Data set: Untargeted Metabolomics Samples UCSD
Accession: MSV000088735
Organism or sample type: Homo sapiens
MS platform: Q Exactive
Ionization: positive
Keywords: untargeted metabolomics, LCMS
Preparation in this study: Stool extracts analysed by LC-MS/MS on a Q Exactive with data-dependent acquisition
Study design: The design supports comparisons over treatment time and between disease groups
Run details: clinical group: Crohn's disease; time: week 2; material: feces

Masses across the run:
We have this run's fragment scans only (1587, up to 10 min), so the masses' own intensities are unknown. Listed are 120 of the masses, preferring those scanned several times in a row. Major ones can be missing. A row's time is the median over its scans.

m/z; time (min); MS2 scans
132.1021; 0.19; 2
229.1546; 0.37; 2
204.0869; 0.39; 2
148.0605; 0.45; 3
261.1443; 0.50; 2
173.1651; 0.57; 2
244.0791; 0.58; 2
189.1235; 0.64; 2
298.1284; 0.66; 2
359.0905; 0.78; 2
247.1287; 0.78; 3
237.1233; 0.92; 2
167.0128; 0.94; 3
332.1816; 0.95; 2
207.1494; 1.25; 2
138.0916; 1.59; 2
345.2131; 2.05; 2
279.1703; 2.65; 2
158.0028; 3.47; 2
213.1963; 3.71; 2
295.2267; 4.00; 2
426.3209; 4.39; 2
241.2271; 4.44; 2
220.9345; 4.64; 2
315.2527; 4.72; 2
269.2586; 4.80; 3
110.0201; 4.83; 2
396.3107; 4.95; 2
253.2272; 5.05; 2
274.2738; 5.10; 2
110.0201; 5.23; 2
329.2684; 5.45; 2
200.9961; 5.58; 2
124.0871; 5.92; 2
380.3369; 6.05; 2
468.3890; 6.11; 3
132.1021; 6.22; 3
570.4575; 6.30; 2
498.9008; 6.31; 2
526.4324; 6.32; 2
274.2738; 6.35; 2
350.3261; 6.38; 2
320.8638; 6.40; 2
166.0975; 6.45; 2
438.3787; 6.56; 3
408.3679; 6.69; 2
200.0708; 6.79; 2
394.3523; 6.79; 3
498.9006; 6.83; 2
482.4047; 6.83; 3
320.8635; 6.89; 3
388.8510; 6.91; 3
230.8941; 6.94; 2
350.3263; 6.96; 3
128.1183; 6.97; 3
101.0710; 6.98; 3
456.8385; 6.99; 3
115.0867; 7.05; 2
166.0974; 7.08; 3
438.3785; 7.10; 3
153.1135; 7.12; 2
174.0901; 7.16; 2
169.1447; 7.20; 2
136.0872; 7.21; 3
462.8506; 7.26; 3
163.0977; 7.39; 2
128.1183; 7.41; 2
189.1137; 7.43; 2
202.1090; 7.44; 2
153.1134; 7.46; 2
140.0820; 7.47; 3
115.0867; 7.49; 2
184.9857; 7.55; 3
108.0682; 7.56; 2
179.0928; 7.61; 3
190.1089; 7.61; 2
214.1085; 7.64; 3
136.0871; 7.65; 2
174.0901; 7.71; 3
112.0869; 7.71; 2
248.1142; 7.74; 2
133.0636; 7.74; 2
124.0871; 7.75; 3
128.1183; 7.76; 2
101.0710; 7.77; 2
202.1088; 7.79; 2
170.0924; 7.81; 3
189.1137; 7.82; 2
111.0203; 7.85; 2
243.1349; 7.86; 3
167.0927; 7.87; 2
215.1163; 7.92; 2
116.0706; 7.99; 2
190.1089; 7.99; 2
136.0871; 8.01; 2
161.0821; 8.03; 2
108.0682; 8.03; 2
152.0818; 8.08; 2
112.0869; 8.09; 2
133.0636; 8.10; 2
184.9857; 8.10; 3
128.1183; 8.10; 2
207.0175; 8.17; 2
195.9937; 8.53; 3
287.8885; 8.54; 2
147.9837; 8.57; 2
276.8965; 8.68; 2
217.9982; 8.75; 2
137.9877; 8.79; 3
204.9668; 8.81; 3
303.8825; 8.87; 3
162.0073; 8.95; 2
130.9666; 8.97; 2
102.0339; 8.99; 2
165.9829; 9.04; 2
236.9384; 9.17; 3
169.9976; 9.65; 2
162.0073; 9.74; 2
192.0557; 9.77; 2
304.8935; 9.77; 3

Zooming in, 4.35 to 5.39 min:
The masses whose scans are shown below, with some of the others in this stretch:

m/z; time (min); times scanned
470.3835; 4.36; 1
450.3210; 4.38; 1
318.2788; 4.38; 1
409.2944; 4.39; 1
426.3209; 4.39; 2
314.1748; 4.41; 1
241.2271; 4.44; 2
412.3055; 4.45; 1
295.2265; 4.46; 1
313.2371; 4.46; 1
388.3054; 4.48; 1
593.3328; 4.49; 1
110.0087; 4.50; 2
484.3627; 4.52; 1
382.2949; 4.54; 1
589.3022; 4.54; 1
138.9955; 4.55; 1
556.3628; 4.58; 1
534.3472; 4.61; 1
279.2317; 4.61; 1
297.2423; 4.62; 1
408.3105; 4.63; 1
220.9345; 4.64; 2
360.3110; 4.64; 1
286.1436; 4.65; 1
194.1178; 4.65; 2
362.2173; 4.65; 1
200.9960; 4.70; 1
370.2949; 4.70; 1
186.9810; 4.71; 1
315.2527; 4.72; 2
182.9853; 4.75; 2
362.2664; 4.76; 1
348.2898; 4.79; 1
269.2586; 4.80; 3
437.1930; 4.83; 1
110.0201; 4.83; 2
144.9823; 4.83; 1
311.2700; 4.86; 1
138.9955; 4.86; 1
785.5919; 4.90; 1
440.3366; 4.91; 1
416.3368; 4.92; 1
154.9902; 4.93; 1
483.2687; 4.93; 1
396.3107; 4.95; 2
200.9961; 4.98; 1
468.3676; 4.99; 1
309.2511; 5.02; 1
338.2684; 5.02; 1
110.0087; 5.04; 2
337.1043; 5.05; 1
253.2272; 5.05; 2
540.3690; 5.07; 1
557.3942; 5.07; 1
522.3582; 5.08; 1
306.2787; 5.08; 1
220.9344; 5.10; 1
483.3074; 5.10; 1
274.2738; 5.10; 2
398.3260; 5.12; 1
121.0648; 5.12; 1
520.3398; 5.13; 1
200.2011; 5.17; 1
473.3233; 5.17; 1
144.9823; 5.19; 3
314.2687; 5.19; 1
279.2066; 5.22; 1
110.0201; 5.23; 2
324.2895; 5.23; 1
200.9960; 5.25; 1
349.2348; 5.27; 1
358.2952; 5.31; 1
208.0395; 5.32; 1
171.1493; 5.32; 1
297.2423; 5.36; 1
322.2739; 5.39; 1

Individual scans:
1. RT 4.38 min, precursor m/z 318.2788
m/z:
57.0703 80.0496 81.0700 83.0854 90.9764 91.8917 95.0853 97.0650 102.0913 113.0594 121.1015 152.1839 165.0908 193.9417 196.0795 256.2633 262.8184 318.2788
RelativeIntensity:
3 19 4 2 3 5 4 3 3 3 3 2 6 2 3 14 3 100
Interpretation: The ion is C21H36NO+.

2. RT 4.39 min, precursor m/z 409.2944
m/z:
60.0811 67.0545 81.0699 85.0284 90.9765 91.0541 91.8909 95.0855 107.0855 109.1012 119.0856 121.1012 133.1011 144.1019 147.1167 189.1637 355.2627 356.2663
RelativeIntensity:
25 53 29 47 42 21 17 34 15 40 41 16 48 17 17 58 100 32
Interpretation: Likely formula C24H40O5 ([M+H]+, ion C24H41O5+). Class: Steroids and steroid derivatives.
Structure candidates for C24H40O5 [M+H]+, most likely first:
- 1,3,12-Trihydroxycholan-24-oic acid, CC(CCC(=O)O)C1CCC2C3CCC4CC(O)CC(O)C4(C)C3CC(O)C12C (4%)
- cholic acid, CC(CCC(=O)O)C1CCC2C3C(O)CC4CC(O)CCC4(C)C3CC(O)C12C (3%)
- avicholic acid, CC(CCC(=O)O)C1C(O)CC2C3C(O)CC4CC(O)CCC4(C)C3CCC21C (3%)
- other (90%)
Annotated peaks:
- 355.2627 C24H35O2+ (loss of 3 H2O)
- 189.1637 C14H21+
- 147.1167 C11H15+
- 133.1011 C10H13+
- 121.1012 C9H13+
- 119.0856 C9H11+
- 109.1012 C8H13+
- 107.0855 C8H11+
- 95.0855 C7H11+
- 91.0541 C7H7+
- 85.0284 C4H5O2+
- 81.0699 C6H9+
- 67.0545 C5H7+

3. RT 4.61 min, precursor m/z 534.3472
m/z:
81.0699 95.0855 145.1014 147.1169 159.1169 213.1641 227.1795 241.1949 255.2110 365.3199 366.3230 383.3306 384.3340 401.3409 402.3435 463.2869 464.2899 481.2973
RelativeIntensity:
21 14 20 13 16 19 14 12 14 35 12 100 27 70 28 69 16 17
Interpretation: Likely formula C27H48O7S ([M+NH4]+, ion C27H52NO7S+).

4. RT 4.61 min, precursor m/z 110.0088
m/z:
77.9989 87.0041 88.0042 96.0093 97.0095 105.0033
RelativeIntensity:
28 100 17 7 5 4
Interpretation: Reads as magnesium adduct ion (MgC3H4NO2+).

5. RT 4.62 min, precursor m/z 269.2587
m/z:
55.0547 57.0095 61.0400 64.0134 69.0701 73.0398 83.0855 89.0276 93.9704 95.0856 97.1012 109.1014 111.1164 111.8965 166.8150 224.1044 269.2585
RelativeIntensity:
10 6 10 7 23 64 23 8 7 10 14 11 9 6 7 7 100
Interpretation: Likely formula C16H32N2O ([M+H]+, ion C16H33N2O+).
Annotated peaks:
- 269.2585 C16H33N2O+ precursor
- 111.1164 C8H15+
- 109.1014 C8H13+
- 97.1012 C7H13+
- 95.0856 C7H11+
- 83.0855 C6H11+
- 73.0398 C2H5N2O+
- 69.0701 C5H9+
- 55.0547 C4H7+

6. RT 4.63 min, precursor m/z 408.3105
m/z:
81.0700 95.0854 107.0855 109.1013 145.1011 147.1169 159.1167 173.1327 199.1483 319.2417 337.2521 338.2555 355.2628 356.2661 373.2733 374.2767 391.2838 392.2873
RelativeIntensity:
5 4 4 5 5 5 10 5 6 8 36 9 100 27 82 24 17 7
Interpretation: Tentatively 7alpha-hydroxy-3-oxo-5beta-cholan-24-oate, CC(CCC(=O)O)C1CCC2C3C(O)CC4CC(=O)CCC4(C)C3CCC12C or a related isomer (C24H38O4, [M+NH4]+).
Annotated peaks:
- 391.2838 C24H39O4+ (loss of NH3)
- 373.2733 C24H37O3+ (loss of H2O + NH3)
- 355.2628 C24H35O2+ (loss of 2 H2O + NH3)
- 337.2521 C24H33O+
- 319.2417 C24H31+
- 199.1483 C15H19+
- 173.1327 C13H17+
- 159.1167 C12H15+
- 147.1169 C11H15+
- 145.1011 C11H13+
- 109.1013 C8H13+
- 107.0855 C8H11+
- 95.0854 C7H11+
- 81.0700 C6H9+

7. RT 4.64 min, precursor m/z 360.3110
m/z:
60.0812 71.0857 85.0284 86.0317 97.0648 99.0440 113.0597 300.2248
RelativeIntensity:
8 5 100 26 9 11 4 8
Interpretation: Tentative composition C20H42NO4+.
Annotated peaks:
- 113.0597 C6H9O2+
- 99.0440 C5H7O2+
- 97.0648 C6H9O+
- 85.0284 C4H5O2+
- 71.0857 C5H11+
- 60.0812 C3H10N+

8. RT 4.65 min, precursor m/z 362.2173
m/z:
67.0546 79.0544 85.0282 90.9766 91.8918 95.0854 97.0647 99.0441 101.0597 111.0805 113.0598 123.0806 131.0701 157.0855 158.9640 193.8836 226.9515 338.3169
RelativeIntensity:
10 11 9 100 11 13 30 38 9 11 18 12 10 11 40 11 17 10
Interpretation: Tentative composition C17H32NO7+. This spectrum alone may not be enough to confirm it.

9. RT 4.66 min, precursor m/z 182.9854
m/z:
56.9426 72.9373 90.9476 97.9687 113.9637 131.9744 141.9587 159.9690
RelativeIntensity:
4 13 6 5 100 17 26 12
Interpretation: Likely inorganic or metal-containing ion.

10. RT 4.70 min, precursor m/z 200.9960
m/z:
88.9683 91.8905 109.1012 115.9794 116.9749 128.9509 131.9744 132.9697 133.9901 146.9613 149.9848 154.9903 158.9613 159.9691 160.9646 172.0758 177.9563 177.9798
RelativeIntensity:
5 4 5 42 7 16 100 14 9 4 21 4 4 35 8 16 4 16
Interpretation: Likely inorganic or metal-containing ion.

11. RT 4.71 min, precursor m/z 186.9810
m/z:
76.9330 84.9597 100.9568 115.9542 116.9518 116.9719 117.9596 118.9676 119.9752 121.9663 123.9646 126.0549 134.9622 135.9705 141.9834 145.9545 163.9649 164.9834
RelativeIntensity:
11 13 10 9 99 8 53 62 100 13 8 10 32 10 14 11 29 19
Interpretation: Likely inorganic or metal-containing ion.

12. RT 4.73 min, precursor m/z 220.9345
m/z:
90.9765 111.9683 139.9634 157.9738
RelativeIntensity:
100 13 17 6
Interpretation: Likely inorganic or metal-containing ion.

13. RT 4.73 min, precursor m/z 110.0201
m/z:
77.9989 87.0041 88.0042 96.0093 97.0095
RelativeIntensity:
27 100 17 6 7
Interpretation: Likely inorganic or metal-containing ion.

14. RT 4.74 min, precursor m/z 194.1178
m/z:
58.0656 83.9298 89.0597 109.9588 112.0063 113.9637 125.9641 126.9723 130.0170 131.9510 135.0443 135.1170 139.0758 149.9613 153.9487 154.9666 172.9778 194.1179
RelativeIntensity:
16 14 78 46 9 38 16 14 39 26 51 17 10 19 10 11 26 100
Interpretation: The ion is C11H16NO2+. A better scan would help confirm this.

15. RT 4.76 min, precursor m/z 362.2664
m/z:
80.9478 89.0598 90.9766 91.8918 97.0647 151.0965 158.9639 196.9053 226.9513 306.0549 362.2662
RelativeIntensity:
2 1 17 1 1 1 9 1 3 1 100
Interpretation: The ion is C20H37NNaO3+. This ion alone may not settle the call.

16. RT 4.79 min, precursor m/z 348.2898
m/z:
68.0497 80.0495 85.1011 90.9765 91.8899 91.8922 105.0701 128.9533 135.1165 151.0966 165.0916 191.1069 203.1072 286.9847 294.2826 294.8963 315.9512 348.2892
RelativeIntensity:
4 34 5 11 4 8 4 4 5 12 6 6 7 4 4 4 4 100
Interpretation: The ion is C22H38NO2+.

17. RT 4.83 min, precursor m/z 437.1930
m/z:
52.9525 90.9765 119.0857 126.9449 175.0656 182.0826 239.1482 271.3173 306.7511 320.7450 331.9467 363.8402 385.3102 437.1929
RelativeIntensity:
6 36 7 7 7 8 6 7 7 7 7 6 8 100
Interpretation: Tentative composition C24H30NaO6+. A better scan would help confirm this.

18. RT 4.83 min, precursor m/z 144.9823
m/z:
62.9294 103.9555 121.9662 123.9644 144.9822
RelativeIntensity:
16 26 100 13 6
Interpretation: Likely inorganic or metal-containing ion.

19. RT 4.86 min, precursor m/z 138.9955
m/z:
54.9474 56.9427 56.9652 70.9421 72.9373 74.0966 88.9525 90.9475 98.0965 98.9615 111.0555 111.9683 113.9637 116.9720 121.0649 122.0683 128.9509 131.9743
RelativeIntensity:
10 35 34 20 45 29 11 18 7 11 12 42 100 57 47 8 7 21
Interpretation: Likely inorganic or metal-containing ion.

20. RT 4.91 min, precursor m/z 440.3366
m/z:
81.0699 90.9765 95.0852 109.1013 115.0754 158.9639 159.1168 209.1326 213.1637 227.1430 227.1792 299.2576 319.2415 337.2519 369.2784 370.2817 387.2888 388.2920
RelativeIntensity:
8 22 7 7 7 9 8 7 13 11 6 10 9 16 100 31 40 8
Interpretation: Likely Cholic Acid, Methyl Ester, COC(=O)CCC(C)C1CCC2C3C(O)CC4CC(O)CCC4(C)C3CC(O)C12C or a close isomer (C25H42O5, [M+NH4]+).
Structure candidates for C25H42O5 [M+NH4]+, most likely first:
- Cholic Acid, Methyl Ester, COC(=O)CCC(C)C1CCC2C3C(O)CC4CC(O)CCC4(C)C3CC(O)C12C (27%)
- CC(CC(C)C1CCC2C3C(O)CC4CC(O)CCC4(C)C3CC(O)C12C)C(=O)O (6%)
- COC(=O)CCC(C)C1CC(O)C2C3C(O)CC4CC(O)CCC4(C)C3CCC12C (3%)
- other (64%)
Annotated peaks:
- 387.2888 C25H39O3+ (loss of 2 H2O + NH3)
- 369.2784 C25H37O2+
- 337.2519 C24H33O+
- 299.2576 C18H35O3+
- 227.1792 C17H23+
- 227.1430 C16H19O+
- 213.1637 C16H21+
- 209.1326 C16H17+
- 159.1168 C12H15+
- 115.0754 C6H11O2+
- 109.1013 C8H13+
- 95.0852 C7H11+
- 81.0699 C6H9+

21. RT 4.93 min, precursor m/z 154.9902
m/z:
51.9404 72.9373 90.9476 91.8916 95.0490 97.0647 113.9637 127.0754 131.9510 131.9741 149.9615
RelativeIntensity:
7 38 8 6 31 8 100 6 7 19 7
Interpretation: Reads as iron adduct ion (FeC4H7N2O+).

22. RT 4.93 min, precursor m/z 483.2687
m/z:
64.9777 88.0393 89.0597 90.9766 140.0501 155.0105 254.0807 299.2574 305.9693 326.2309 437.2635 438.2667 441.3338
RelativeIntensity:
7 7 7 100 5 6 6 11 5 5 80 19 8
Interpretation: Mass differences fit CH2O2 to 437.2635. Small ions: 140.0501 C10H6N+, 89.0597 C4H9O2+, 88.0393 C3H6NO2+. No confident formula. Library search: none.

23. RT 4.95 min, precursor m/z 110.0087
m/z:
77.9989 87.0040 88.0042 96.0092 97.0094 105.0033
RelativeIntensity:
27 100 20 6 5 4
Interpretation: Reads as magnesium adduct ion (MgC3H4NO2+).

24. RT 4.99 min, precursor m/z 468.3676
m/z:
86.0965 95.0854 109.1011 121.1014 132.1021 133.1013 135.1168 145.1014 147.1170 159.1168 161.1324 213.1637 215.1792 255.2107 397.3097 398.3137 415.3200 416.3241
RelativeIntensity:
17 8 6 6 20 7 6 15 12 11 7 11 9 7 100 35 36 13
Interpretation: [M+NH4]+ of C27H46O5; best candidate, uncertain: trihydroxycholestanoic acid, CC(CCCC(C)C1CCC2C3C(O)CC4CC(O)CCC4(C)C3CC(O)C12C)C(=O)O. Class: Steroids and steroid derivatives.
Structure candidates for C27H46O5 [M+NH4]+, most likely first:
- trihydroxycholestanoic acid, CC(CCCC(C)C1CCC2C3C(O)CC4CC(O)CCC4(C)C3CC(O)C12C)C(=O)O (66%)
- CC(CCCC(C)C1CC(O)C2C3C(O)CC4CC(O)CCC4(C)C3CCC12C)C(=O)O (3%)
- other (31%)
Annotated peaks:
- 415.3200 C27H43O3+ (loss of 2 H2O + NH3)
- 397.3097 C27H41O2+
- 255.2107 C19H27+
- 215.1792 C16H23+
- 213.1637 C16H21+
- 161.1324 C12H17+
- 159.1168 C12H15+
- 147.1170 C11H15+
- 145.1014 C11H13+
- 135.1168 C10H15+
- 133.1013 C10H13+
- 121.1014 C9H13+
- 109.1011 C8H13+
- 95.0854 C7H11+

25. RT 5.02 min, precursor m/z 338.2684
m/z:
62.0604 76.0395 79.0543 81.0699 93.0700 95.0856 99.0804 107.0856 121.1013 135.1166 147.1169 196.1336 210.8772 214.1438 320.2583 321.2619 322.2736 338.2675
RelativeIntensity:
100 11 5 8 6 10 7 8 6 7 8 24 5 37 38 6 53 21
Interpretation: A weak lead: NAE 18:3;O, C20H35NO3, [M+H]+.
Annotated peaks:
- 338.2675 C20H36NO3+ precursor
- 320.2583 C20H34NO2+ (loss of H2O)
- 214.1438 C11H20NO3+
- 196.1336 C11H18NO2+
- 147.1169 C11H15+
- 135.1166 C10H15+
- 121.1013 C9H13+
- 107.0856 C8H11+
- 99.0804 C6H11O+
- 95.0856 C7H11+
- 93.0700 C7H9+
- 81.0699 C6H9+
- 79.0543 C6H7+
- 76.0395 C2H6NO2+
- 62.0604 C2H8NO+

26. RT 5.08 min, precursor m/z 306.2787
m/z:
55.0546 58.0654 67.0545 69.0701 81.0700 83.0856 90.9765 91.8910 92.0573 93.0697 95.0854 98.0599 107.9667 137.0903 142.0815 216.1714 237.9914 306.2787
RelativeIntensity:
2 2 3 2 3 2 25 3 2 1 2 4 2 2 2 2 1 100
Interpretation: Likely formula C20H35NO ([M+H]+, ion C20H36NO+).

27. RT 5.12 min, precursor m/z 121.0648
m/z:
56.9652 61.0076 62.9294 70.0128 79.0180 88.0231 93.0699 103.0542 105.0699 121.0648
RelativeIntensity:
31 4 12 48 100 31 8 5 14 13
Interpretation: The ion is C8H9O+.

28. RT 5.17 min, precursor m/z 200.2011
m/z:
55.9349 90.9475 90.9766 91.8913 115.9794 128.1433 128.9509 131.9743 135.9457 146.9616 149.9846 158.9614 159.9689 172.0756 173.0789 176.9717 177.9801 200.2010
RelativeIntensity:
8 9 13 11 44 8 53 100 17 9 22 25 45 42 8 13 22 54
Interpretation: Likely inorganic or metal-containing ion.

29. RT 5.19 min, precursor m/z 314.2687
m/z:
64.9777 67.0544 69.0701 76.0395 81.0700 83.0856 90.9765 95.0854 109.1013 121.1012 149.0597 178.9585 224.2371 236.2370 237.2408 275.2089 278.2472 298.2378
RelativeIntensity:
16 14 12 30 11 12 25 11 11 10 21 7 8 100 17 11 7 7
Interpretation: Probably Cer 18:1;O2, C18H35NO3, as [M+H]+.
Annotated peaks:
- 298.2378 C17H32NO3+ (loss of CH4)
- 278.2472 C18H32NO+ (loss of 2 H2O)
- 236.2370 C16H30N+ (loss of C2H6O3)
- 224.2371 C15H30N+ (loss of C3H6O3)
- 121.1012 C9H13+
- 109.1013 C8H13+
- 95.0854 C7H11+
- 83.0856 C6H11+
- 81.0700 C6H9+
- 76.0395 C2H6NO2+
- 69.0701 C5H9+
- 67.0544 C5H7+

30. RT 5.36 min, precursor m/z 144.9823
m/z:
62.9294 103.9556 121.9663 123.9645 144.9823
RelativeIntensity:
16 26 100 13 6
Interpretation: Likely inorganic or metal-containing ion.

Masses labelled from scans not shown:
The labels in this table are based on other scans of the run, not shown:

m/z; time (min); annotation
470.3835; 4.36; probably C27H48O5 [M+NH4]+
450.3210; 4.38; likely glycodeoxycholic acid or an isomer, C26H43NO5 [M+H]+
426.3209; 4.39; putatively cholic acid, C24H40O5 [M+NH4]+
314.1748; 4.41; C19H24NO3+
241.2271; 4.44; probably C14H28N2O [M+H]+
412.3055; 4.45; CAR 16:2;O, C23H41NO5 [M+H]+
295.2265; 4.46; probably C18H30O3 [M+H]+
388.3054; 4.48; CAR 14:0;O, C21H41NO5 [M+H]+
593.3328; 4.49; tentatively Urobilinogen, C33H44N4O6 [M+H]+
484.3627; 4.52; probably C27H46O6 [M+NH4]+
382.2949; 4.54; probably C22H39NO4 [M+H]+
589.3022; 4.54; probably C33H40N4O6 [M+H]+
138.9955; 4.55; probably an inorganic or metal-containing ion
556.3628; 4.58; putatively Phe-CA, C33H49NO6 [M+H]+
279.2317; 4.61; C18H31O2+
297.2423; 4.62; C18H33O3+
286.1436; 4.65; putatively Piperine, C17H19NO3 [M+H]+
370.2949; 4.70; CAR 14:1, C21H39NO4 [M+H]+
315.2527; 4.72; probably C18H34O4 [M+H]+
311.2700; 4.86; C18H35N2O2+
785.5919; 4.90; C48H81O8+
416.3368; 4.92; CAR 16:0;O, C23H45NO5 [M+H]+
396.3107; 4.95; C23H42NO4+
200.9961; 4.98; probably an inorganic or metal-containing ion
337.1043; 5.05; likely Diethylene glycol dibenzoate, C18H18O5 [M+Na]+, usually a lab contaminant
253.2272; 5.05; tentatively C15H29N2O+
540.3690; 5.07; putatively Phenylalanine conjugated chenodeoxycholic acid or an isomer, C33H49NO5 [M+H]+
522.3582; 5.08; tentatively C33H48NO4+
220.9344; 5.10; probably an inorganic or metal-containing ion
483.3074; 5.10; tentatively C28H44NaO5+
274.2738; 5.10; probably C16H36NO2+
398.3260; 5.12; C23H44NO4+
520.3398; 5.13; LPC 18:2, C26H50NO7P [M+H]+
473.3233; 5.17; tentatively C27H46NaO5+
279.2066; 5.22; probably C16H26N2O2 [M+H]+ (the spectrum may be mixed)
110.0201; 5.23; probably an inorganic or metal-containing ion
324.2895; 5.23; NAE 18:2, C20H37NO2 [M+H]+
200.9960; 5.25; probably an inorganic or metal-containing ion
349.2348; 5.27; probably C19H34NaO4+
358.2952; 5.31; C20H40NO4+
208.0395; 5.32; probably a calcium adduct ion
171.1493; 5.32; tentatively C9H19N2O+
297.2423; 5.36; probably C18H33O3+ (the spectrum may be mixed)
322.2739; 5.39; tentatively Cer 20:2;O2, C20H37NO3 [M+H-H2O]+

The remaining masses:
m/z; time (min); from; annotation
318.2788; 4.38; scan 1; probably C21H36NO+
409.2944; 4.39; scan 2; probably C24H40O5 [M+H]+
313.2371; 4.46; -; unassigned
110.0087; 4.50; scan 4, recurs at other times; probably a magnesium adduct ion (perhaps background, or a peak's tail)
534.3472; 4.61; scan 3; probably C27H48O7S [M+NH4]+
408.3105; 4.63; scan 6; tentatively 7alpha-hydroxy-3-oxo-5beta-cholan-24-oate or an isomer, C24H38O4 [M+NH4]+
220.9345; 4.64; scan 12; probably an inorganic or metal-containing ion
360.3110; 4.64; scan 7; tentatively C20H42NO4+
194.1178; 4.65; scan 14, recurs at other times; probably C11H16NO2+ (perhaps background, or a peak's tail)
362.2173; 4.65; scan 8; tentatively C17H32NO7+
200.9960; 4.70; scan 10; probably an inorganic or metal-containing ion
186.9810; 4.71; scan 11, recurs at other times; probably an inorganic or metal-containing ion (perhaps background, or a peak's tail)
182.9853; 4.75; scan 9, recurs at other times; probably an inorganic or metal-containing ion (perhaps background, or a peak's tail)
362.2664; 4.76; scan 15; probably C20H37NNaO3+
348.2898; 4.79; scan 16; probably C22H38NO2+
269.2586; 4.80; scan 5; probably C16H32N2O [M+H]+
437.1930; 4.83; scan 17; tentatively C24H30NaO6+
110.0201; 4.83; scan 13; probably an inorganic or metal-containing ion
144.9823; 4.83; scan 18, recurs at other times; probably an inorganic or metal-containing ion (perhaps background, or a peak's tail)
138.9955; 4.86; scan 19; probably an inorganic or metal-containing ion
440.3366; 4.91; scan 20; likely Cholic Acid, Methyl Ester or an isomer, C25H42O5 [M+NH4]+
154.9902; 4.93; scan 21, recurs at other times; probably an iron adduct ion (perhaps background, or a peak's tail)
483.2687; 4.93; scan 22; unassigned
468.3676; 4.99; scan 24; tentatively trihydroxycholestanoic acid, C27H46O5 [M+NH4]+
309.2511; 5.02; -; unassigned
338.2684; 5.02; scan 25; tentatively NAE 18:3;O, C20H35NO3 [M+H]+
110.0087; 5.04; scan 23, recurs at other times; probably a magnesium adduct ion (perhaps background, or a peak's tail)
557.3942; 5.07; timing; probably [M+NH4]+ of the molecule that gives 540.3690 (C33H49NO5)
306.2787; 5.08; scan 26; probably C20H35NO [M+H]+
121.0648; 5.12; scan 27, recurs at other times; probably C8H9O+ (perhaps background, or a peak's tail)
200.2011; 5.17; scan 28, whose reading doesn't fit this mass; unassigned
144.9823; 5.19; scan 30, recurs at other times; probably an inorganic or metal-containing ion (perhaps background, or a peak's tail)
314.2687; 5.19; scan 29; likely Cer 18:1;O2, C18H35NO3 [M+H]+

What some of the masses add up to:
- At 5.07 min, 2 masses probably come from one molecule, putatively Phenylalanine conjugated chenodeoxycholic acid or an isomer (C33H49NO5): 540.3690 [M+H]+ and 557.3942 [M+NH4]+.